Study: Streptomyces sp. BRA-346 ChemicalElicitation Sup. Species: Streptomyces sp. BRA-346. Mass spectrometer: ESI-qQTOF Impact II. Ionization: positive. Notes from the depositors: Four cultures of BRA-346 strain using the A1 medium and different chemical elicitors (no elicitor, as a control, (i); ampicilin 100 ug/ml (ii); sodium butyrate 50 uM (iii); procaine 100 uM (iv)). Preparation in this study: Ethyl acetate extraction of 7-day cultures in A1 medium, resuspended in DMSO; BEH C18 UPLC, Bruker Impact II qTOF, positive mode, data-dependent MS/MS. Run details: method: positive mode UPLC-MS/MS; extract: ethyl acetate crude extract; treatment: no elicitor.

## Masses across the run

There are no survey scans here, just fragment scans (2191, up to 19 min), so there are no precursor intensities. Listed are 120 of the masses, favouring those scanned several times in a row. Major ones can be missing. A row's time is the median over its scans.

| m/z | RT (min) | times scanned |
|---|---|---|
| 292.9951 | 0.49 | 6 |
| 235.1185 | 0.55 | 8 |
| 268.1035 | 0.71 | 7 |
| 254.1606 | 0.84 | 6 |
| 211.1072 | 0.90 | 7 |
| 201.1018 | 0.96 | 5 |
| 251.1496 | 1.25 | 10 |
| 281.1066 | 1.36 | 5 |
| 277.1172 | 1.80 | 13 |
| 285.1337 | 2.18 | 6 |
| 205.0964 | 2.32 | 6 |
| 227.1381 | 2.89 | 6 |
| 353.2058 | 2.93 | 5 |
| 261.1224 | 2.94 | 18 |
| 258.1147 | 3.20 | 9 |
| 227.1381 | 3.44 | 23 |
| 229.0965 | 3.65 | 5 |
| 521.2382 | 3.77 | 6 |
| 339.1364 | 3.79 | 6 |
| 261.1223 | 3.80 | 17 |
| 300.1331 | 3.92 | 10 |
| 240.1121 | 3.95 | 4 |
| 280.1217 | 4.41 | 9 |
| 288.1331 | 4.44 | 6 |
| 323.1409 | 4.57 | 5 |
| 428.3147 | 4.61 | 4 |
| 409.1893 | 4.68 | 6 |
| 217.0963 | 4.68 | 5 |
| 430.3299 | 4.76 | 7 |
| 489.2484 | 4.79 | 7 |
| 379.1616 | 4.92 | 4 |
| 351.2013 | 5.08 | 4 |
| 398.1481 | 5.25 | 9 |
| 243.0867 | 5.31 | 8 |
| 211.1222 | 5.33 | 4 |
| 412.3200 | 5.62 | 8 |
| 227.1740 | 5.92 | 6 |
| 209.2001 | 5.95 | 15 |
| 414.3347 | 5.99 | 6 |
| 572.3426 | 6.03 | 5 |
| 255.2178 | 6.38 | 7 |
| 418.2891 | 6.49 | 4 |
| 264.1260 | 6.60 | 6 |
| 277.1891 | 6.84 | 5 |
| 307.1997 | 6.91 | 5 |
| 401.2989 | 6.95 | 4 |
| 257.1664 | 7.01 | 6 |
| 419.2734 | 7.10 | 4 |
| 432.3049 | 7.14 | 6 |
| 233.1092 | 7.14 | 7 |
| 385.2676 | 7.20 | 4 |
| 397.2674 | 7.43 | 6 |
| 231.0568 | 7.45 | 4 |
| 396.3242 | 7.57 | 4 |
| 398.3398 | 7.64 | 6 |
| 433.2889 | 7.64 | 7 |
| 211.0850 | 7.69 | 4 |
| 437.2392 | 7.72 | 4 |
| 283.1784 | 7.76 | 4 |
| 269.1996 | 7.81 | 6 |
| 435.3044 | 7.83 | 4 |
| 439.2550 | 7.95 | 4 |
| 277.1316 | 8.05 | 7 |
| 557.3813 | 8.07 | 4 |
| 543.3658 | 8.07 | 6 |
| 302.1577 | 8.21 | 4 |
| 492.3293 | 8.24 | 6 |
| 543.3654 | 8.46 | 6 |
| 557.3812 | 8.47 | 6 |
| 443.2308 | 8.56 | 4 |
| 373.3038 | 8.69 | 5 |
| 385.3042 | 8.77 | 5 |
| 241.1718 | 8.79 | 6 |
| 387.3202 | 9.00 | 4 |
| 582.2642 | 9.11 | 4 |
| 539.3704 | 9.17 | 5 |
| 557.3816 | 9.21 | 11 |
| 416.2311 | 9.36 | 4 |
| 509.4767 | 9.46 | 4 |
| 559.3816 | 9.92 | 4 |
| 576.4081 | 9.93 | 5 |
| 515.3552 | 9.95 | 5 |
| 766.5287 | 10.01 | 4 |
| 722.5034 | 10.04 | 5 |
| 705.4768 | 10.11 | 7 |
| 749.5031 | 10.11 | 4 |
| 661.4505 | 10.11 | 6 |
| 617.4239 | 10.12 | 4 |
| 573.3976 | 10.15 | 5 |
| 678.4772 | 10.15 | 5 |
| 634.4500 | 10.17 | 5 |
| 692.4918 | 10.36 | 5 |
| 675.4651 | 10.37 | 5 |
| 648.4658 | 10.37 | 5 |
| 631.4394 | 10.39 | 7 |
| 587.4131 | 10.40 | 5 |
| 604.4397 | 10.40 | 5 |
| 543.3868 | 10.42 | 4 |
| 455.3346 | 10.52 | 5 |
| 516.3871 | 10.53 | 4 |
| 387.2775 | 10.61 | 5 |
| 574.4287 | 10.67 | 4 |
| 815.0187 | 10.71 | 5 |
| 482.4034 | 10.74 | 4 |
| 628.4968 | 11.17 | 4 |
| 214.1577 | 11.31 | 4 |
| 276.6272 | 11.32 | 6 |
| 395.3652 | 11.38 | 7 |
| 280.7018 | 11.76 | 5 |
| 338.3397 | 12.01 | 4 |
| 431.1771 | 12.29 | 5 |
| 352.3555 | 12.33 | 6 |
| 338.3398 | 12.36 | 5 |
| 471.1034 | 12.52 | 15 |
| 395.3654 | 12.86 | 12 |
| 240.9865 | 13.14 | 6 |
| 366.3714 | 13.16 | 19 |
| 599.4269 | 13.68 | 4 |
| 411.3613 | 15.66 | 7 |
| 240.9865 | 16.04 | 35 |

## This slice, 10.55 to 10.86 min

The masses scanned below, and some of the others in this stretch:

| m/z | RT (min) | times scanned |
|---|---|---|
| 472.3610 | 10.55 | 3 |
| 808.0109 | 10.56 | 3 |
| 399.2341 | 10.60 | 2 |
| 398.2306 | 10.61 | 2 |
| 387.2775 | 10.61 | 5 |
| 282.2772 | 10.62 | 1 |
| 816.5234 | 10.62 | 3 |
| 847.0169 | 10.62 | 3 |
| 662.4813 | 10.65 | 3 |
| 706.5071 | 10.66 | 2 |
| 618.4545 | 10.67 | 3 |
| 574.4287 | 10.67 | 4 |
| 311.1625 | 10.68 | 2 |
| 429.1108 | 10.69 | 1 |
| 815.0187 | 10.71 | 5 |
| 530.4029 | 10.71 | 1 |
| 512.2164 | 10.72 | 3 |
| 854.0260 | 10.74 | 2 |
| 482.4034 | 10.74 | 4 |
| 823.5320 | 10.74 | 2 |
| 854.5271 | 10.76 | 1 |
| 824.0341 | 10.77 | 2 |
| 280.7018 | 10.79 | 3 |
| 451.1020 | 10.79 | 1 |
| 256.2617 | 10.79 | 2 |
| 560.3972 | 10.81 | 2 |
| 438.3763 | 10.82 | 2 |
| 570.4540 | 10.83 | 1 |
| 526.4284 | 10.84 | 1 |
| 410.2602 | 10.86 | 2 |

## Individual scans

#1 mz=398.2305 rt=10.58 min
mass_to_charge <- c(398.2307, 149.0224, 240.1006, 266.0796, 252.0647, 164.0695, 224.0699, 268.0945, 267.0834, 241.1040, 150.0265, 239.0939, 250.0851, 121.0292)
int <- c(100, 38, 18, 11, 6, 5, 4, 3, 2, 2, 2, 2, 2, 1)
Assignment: Diethylamino hydroxybenzoyl hexyl benzoate, C24H31NO4, [M+H]+, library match (level 2). SMILES CCCCCCOC(=O)c1ccccc1C(=O)c1ccc(N(CC)CC)cc1O. (Benzene and substituted derivatives).
Peak assignments: 149.0224 C8H5O3+; 164.0695 C9H10NO2+; 224.0699 C14H10NO2+ (C10H22O2 lost); 240.1006 C15H14NO2+ (C9H18O2 lost); 268.0945 C16H14NO3+ (C8H18O lost); 398.2307 C24H32NO4+ precursor

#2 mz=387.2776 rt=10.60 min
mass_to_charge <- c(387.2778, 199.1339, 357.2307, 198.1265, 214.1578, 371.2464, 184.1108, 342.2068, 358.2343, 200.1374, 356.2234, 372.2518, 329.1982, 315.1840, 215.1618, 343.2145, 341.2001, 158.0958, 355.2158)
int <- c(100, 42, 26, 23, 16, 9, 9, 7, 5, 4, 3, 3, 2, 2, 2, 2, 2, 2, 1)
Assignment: Tentative formulas, best first: C27H35N2+ 0.71. Under C27H35N2+: assigned ions: 371.2464 C26H31N2+, 357.2307 C25H29N2+, 343.2145 C24H27N2+, 329.1982 C23H25N2+, 315.1840 C22H23N2+, 214.1578 C15H20N+, 198.1265 C14H16N+, 184.1108 C13H14N+.

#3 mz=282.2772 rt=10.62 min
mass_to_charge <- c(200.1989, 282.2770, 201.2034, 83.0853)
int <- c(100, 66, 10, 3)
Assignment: Ion C18H36NO+, likely [M+H]+ of C18H35NO; structure open. (p = 0.99).
Peak assignments: 200.1989 C12H26NO+ (C6H10 lost); 282.2770 C18H36NO+ precursor
Chance of each structure for C18H35NO [M+H]+: 0.46 N-cyclohexyldodecanamide, CCCCCCCCCCCC(=O)NC1CCCCC1; 0.54 other

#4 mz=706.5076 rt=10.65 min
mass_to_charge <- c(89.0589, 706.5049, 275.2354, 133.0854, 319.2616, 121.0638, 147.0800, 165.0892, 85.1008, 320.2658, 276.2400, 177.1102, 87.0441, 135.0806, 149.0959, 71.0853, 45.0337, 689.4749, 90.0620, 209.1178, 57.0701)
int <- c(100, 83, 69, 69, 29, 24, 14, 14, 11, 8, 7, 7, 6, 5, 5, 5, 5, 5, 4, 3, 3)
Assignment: Ion C37H72NO11+, likely [M+NH4]+ of C37H68O11; structure open. (p = 0.94).
Peak assignments: 45.0337 C2H5O+; 71.0853 C5H11+; 85.1008 C6H13+; 87.0441 C4H7O2+; 121.0638 C8H9O+; 135.0806 C9H11O+; 147.0800 C10H11O+; 149.0959 C10H13O+; 165.0892 C10H13O2+; 275.2354 C19H31O+; 319.2616 C21H35O2+; 706.5049 C37H72NO11+ precursor
Chance of each structure for C37H68O11 [M+NH4]+: 0.15 CCCCCCCCCCCc1ccc(OCCOCCOCCOCCOCCOCCOCCOCCOCCOCCO)cc1 (in silico); 0.85 other

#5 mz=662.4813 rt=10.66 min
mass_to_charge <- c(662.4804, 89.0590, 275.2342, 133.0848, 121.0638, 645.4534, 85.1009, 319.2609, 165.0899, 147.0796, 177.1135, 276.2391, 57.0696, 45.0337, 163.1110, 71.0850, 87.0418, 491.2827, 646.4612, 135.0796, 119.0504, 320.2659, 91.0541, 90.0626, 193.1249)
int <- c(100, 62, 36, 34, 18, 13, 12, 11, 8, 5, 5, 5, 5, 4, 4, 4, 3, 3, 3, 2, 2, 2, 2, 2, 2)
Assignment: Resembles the [M+NH4]+ spectrum of Nonoxynol-9 (CCCCCCCCCc1ccc(OCCOCCOCCOCCOCCOCCOCCOCCOCCO)cc1, m/z 634.4525); the precursor differs by +C2H4. That gives C35H64O10 ([M+NH4]+). The scaffold is a hypothesis.
Peak assignments: 57.0696 C4H9+; 71.0850 C5H11+; 85.1009 C6H13+; 91.0541 C7H7+; 121.0638 C8H9O+; 135.0796 C9H11O+; 147.0796 C10H11O+; 163.1110 C11H15O+; 165.0899 C10H13O2+; 275.2342 C19H31O+; 319.2609 C21H35O2+; 491.2827 C24H43O10+ (C11H25N lost); 645.4534 C35H65O10+ (NH3 lost); 662.4804 C35H68NO10+ precursor

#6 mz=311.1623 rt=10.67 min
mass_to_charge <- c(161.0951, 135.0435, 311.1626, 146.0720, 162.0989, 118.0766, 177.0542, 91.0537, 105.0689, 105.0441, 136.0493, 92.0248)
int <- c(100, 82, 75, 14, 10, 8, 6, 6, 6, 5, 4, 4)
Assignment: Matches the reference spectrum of Avobenzone. Formula C20H22O3, ion [M+H]+, structure COc1ccc(C(=O)CC(=O)c2ccc(C(C)(C)C)cc2)cc1. Class: Phenylpropanoids and polyketides > Linear 1,3-diarylpropanoids.
Peak assignments: 91.0537 C7H7+; 105.0689 C8H9+; 135.0435 C8H7O2+ methylenedioxybenzyl or methoxybenzoyl; 146.0720 C10H10O+•; 161.0951 C11H13O+ (*C(=O)c1ccc(C(C)(C)C)cc1); 177.0542 C10H9O3+ (*C(=O)CC(=O)c1ccc(OC)cc1); 311.1626 C20H23O3+ precursor

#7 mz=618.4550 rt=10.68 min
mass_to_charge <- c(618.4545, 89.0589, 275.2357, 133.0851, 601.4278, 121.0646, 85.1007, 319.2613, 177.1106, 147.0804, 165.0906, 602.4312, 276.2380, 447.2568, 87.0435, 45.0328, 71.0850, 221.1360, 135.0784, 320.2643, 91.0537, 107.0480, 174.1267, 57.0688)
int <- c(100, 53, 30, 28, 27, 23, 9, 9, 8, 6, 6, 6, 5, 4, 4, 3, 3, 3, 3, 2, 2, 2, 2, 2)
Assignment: Level 3: related to the [M+NH4]+ ion of Nonoxynol-9, CCCCCCCCCc1ccc(OCCOCCOCCOCCOCCOCCOCCOCCOCCO)cc1, with -O (-15.9949 Da). That gives C33H60O9 ([M+NH4]+). Reads as one oxygen fewer (a deoxy form). The scaffold is a hypothesis.
Peak assignments: 57.0688 C4H9+; 71.0850 C5H11+; 85.1007 C6H13+; 87.0435 C4H7O2+; 91.0537 C7H7+; 121.0646 C8H9O+; 147.0804 C10H11O+; 165.0906 C10H13O2+; 275.2357 C19H31O+; 319.2613 C21H35O2+; 601.4278 C33H61O9+ (NH3 lost); 618.4545 C33H64NO9+ precursor

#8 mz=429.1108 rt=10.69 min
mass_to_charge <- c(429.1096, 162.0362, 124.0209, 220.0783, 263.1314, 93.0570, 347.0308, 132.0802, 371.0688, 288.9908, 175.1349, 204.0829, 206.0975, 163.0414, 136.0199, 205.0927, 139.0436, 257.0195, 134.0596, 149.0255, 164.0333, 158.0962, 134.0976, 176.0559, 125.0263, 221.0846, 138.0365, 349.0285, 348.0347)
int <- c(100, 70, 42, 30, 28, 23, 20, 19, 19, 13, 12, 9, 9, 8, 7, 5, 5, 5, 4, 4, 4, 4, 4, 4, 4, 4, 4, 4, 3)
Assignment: Fragments with one fitting formula: 158.0962 C11H12N+, 132.0802 C9H10N+. Tentative formulas, best first: C21H21N2O6S+ 0.08.

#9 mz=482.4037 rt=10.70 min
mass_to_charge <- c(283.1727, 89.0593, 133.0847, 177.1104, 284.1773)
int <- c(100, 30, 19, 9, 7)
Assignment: Ion C25H56NO7+, likely [M+NH4]+ of C25H52O7; structure open. (p = 0.90). Class: Organooxygen compounds.
Peak assignments: 283.1727 C12H27O7+ (C13H29N lost)
Chance of each structure for C25H52O7 [M+NH4]+: 0.28 CCCCCCCCCCCCCOCCOCCOCCOCCOCCOCCO; 0.06 CCCCCCCCCCCC(C)OCCOCCOCCOCCOCCOCCO (in silico); 0.66 other

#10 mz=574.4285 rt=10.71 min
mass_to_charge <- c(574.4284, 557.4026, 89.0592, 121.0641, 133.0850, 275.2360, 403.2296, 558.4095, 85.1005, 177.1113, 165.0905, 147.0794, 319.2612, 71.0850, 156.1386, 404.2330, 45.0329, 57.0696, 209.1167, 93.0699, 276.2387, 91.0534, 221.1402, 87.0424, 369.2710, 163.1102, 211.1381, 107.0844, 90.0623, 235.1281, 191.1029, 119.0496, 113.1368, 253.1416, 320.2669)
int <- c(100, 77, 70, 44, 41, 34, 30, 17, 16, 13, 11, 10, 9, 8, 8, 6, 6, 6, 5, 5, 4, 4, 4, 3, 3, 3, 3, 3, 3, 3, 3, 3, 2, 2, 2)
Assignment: Ion C31H60NO8+, likely [M+NH4]+ of C31H56O8; structure open. (p = 0.97).
Peak assignments: 45.0329 C2H5O+; 57.0696 C4H9+; 71.0850 C5H11+; 85.1005 C6H13+; 91.0534 C7H7+; 93.0699 C7H9+; 121.0641 C8H9O+; 147.0794 C10H11O+; 163.1102 C11H15O+; 165.0905 C10H13O2+; 209.1167 C12H17O3+; 275.2360 C19H31O+; 403.2296 C20H35O8+ (C11H25N lost); 557.4026 C31H57O8+ (NH3 lost); 574.4284 C31H60NO8+ precursor
Chance of each structure for C31H56O8 [M+NH4]+: 0.15 CCCCCCCCCCCc1ccc(OCCOCCOCCOCCOCCOCCOCCO)cc1 (in silico); 0.85 other

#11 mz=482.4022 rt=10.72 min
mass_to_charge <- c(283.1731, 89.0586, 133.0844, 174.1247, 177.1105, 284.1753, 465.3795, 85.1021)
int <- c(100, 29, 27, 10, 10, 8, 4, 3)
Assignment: Ion C25H56NO7+, likely [M+NH4]+ of C25H52O7; structure open. (p = 0.90). Class: Organooxygen compounds.
Peak assignments: 283.1731 C12H27O7+ (C13H29N lost)
Chance of each structure for C25H52O7 [M+NH4]+: 0.28 CCCCCCCCCCCCCOCCOCCOCCOCCOCCOCCO; 0.06 CCCCCCCCCCCC(C)OCCOCCOCCOCCOCCOCCO (in silico); 0.66 other

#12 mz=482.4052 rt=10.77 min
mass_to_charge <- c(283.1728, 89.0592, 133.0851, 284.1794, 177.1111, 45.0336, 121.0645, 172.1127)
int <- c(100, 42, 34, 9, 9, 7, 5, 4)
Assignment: Ion C25H56NO7+, likely [M+NH4]+ of C25H52O7; structure open. (p = 0.91). Class: Organooxygen compounds.
Peak assignments: 45.0336 C2H5O+; 121.0645 C8H9O+; 283.1728 C12H27O7+ (C13H29N lost)
Chance of each structure for C25H52O7 [M+NH4]+: 0.28 CCCCCCCCCCCCCOCCOCCOCCOCCOCCOCCO; 0.06 CCCCCCCCCCCC(C)OCCOCCOCCOCCOCCOCCO (in silico); 0.66 other

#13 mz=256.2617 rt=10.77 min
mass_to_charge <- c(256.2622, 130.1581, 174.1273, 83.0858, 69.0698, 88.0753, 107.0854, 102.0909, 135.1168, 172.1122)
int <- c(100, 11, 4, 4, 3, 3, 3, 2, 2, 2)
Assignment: Ion C16H34NO+, likely [M+H]+ of C16H33NO; structure open. (p = 0.93).
Peak assignments: 69.0698 C5H9+ (C11H25NO lost); 83.0858 C6H11+ (C10H23NO lost); 88.0753 C4H10NO+ (C12H24 lost); 102.0909 C5H12NO+ (C11H22 lost); 107.0854 C8H11+; 130.1581 C8H20N+ (C8H14O lost); 135.1168 C10H15+; 256.2622 C16H34NO+ precursor

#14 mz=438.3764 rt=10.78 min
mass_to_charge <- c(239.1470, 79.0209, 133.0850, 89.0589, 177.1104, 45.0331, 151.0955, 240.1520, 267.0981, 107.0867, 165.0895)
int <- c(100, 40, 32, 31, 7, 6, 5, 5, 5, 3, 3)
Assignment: Ion C23H52NO6+, likely [M+NH4]+ of C23H48O6; structure open. (p = 0.88). Class: Organooxygen compounds.
Peak assignments: 45.0331 C2H5O+; 151.0955 C6H15O4+; 239.1470 C10H23O6+ (C13H29N lost)
Chance of each structure for C23H48O6 [M+NH4]+: 0.15 2-[2-[2-[2-(2-tridecoxyethoxy)ethoxy]ethoxy]ethoxy]ethanol, CCCCCCCCCCCCCOCCOCCOCCOCCOCCO; 0.05 CCCCCCCCCCCC(C)OCCOCCOCCOCCOCCO (in silico); 0.80 other

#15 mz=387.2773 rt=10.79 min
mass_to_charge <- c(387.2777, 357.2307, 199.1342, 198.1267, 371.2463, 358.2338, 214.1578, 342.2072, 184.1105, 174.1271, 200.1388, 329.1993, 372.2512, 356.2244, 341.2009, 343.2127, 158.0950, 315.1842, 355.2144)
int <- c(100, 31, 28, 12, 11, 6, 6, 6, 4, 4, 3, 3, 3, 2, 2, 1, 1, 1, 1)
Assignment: Precursor ion composition C27H35N2+; no structure assigned.
Peak assignments: 158.0950 C11H12N+; 174.1271 C12H16N+; 184.1105 C13H14N+; 198.1267 C14H16N+ (C13H19N lost); 199.1342 C14H17N+•; 214.1578 C15H20N+ (C12H15N lost); 329.1993 C23H25N2+ (C4H10 lost); 357.2307 C25H29N2+ (C2H6 lost); 371.2463 C26H31N2+ (CH4 lost); 387.2777 C27H35N2+ precursor

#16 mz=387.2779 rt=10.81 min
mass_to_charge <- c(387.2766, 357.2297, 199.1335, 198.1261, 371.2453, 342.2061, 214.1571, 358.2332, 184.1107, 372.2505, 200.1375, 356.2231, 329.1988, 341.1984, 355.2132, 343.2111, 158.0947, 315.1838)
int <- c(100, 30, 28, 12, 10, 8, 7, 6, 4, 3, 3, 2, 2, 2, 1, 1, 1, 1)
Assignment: Tentative formulas, best first: C27H35N2+ 0.78. Under C27H35N2+: assigned product ions: 371.2453 C26H31N2+, 357.2297 C25H29N2+, 329.1988 C23H25N2+, 214.1571 C15H20N+, 198.1261 C14H16N+, 184.1107 C13H14N+, 158.0947 C11H12N+.

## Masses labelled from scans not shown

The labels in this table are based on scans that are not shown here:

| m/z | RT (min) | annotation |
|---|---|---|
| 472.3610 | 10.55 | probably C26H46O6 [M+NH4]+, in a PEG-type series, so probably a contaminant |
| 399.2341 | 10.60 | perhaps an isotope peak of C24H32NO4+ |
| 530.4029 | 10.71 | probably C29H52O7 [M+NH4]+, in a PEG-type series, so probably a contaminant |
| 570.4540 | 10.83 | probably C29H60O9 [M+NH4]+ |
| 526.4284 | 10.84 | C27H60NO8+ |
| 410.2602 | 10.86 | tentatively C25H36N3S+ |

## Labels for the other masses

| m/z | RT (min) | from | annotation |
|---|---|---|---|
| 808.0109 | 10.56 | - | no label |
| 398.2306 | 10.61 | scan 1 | putatively Diethylamino hydroxybenzoyl hexyl benzoate, C24H31NO4 [M+H]+ |
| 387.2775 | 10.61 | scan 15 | C27H35N2+ |
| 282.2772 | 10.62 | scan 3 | probably C18H35NO [M+H]+ |
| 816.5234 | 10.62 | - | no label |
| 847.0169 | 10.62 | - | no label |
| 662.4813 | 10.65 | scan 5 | probably C35H64O10 [M+NH4]+, in a PEG-type series, so probably a contaminant |
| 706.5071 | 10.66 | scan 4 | probably C37H68O11 [M+NH4]+, in a PEG-type series, so probably a contaminant |
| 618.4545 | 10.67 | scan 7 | probably C33H60O9 [M+NH4]+, in a PEG-type series, so probably a contaminant |
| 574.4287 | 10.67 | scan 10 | probably C31H56O8 [M+NH4]+, in a PEG-type series, so probably a contaminant |
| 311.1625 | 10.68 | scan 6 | putatively Avobenzone, C20H22O3 [M+H]+ |
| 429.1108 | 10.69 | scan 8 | no label |
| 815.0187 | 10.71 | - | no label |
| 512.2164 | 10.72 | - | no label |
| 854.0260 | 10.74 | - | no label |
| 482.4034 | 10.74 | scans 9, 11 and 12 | probably C25H52O7 [M+NH4]+ |
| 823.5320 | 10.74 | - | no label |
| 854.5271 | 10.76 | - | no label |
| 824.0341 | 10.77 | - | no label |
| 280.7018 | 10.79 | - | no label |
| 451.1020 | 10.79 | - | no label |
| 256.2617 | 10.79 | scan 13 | probably C16H33NO [M+H]+ |
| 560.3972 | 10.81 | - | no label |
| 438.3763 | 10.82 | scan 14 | probably C23H48O6 [M+NH4]+ |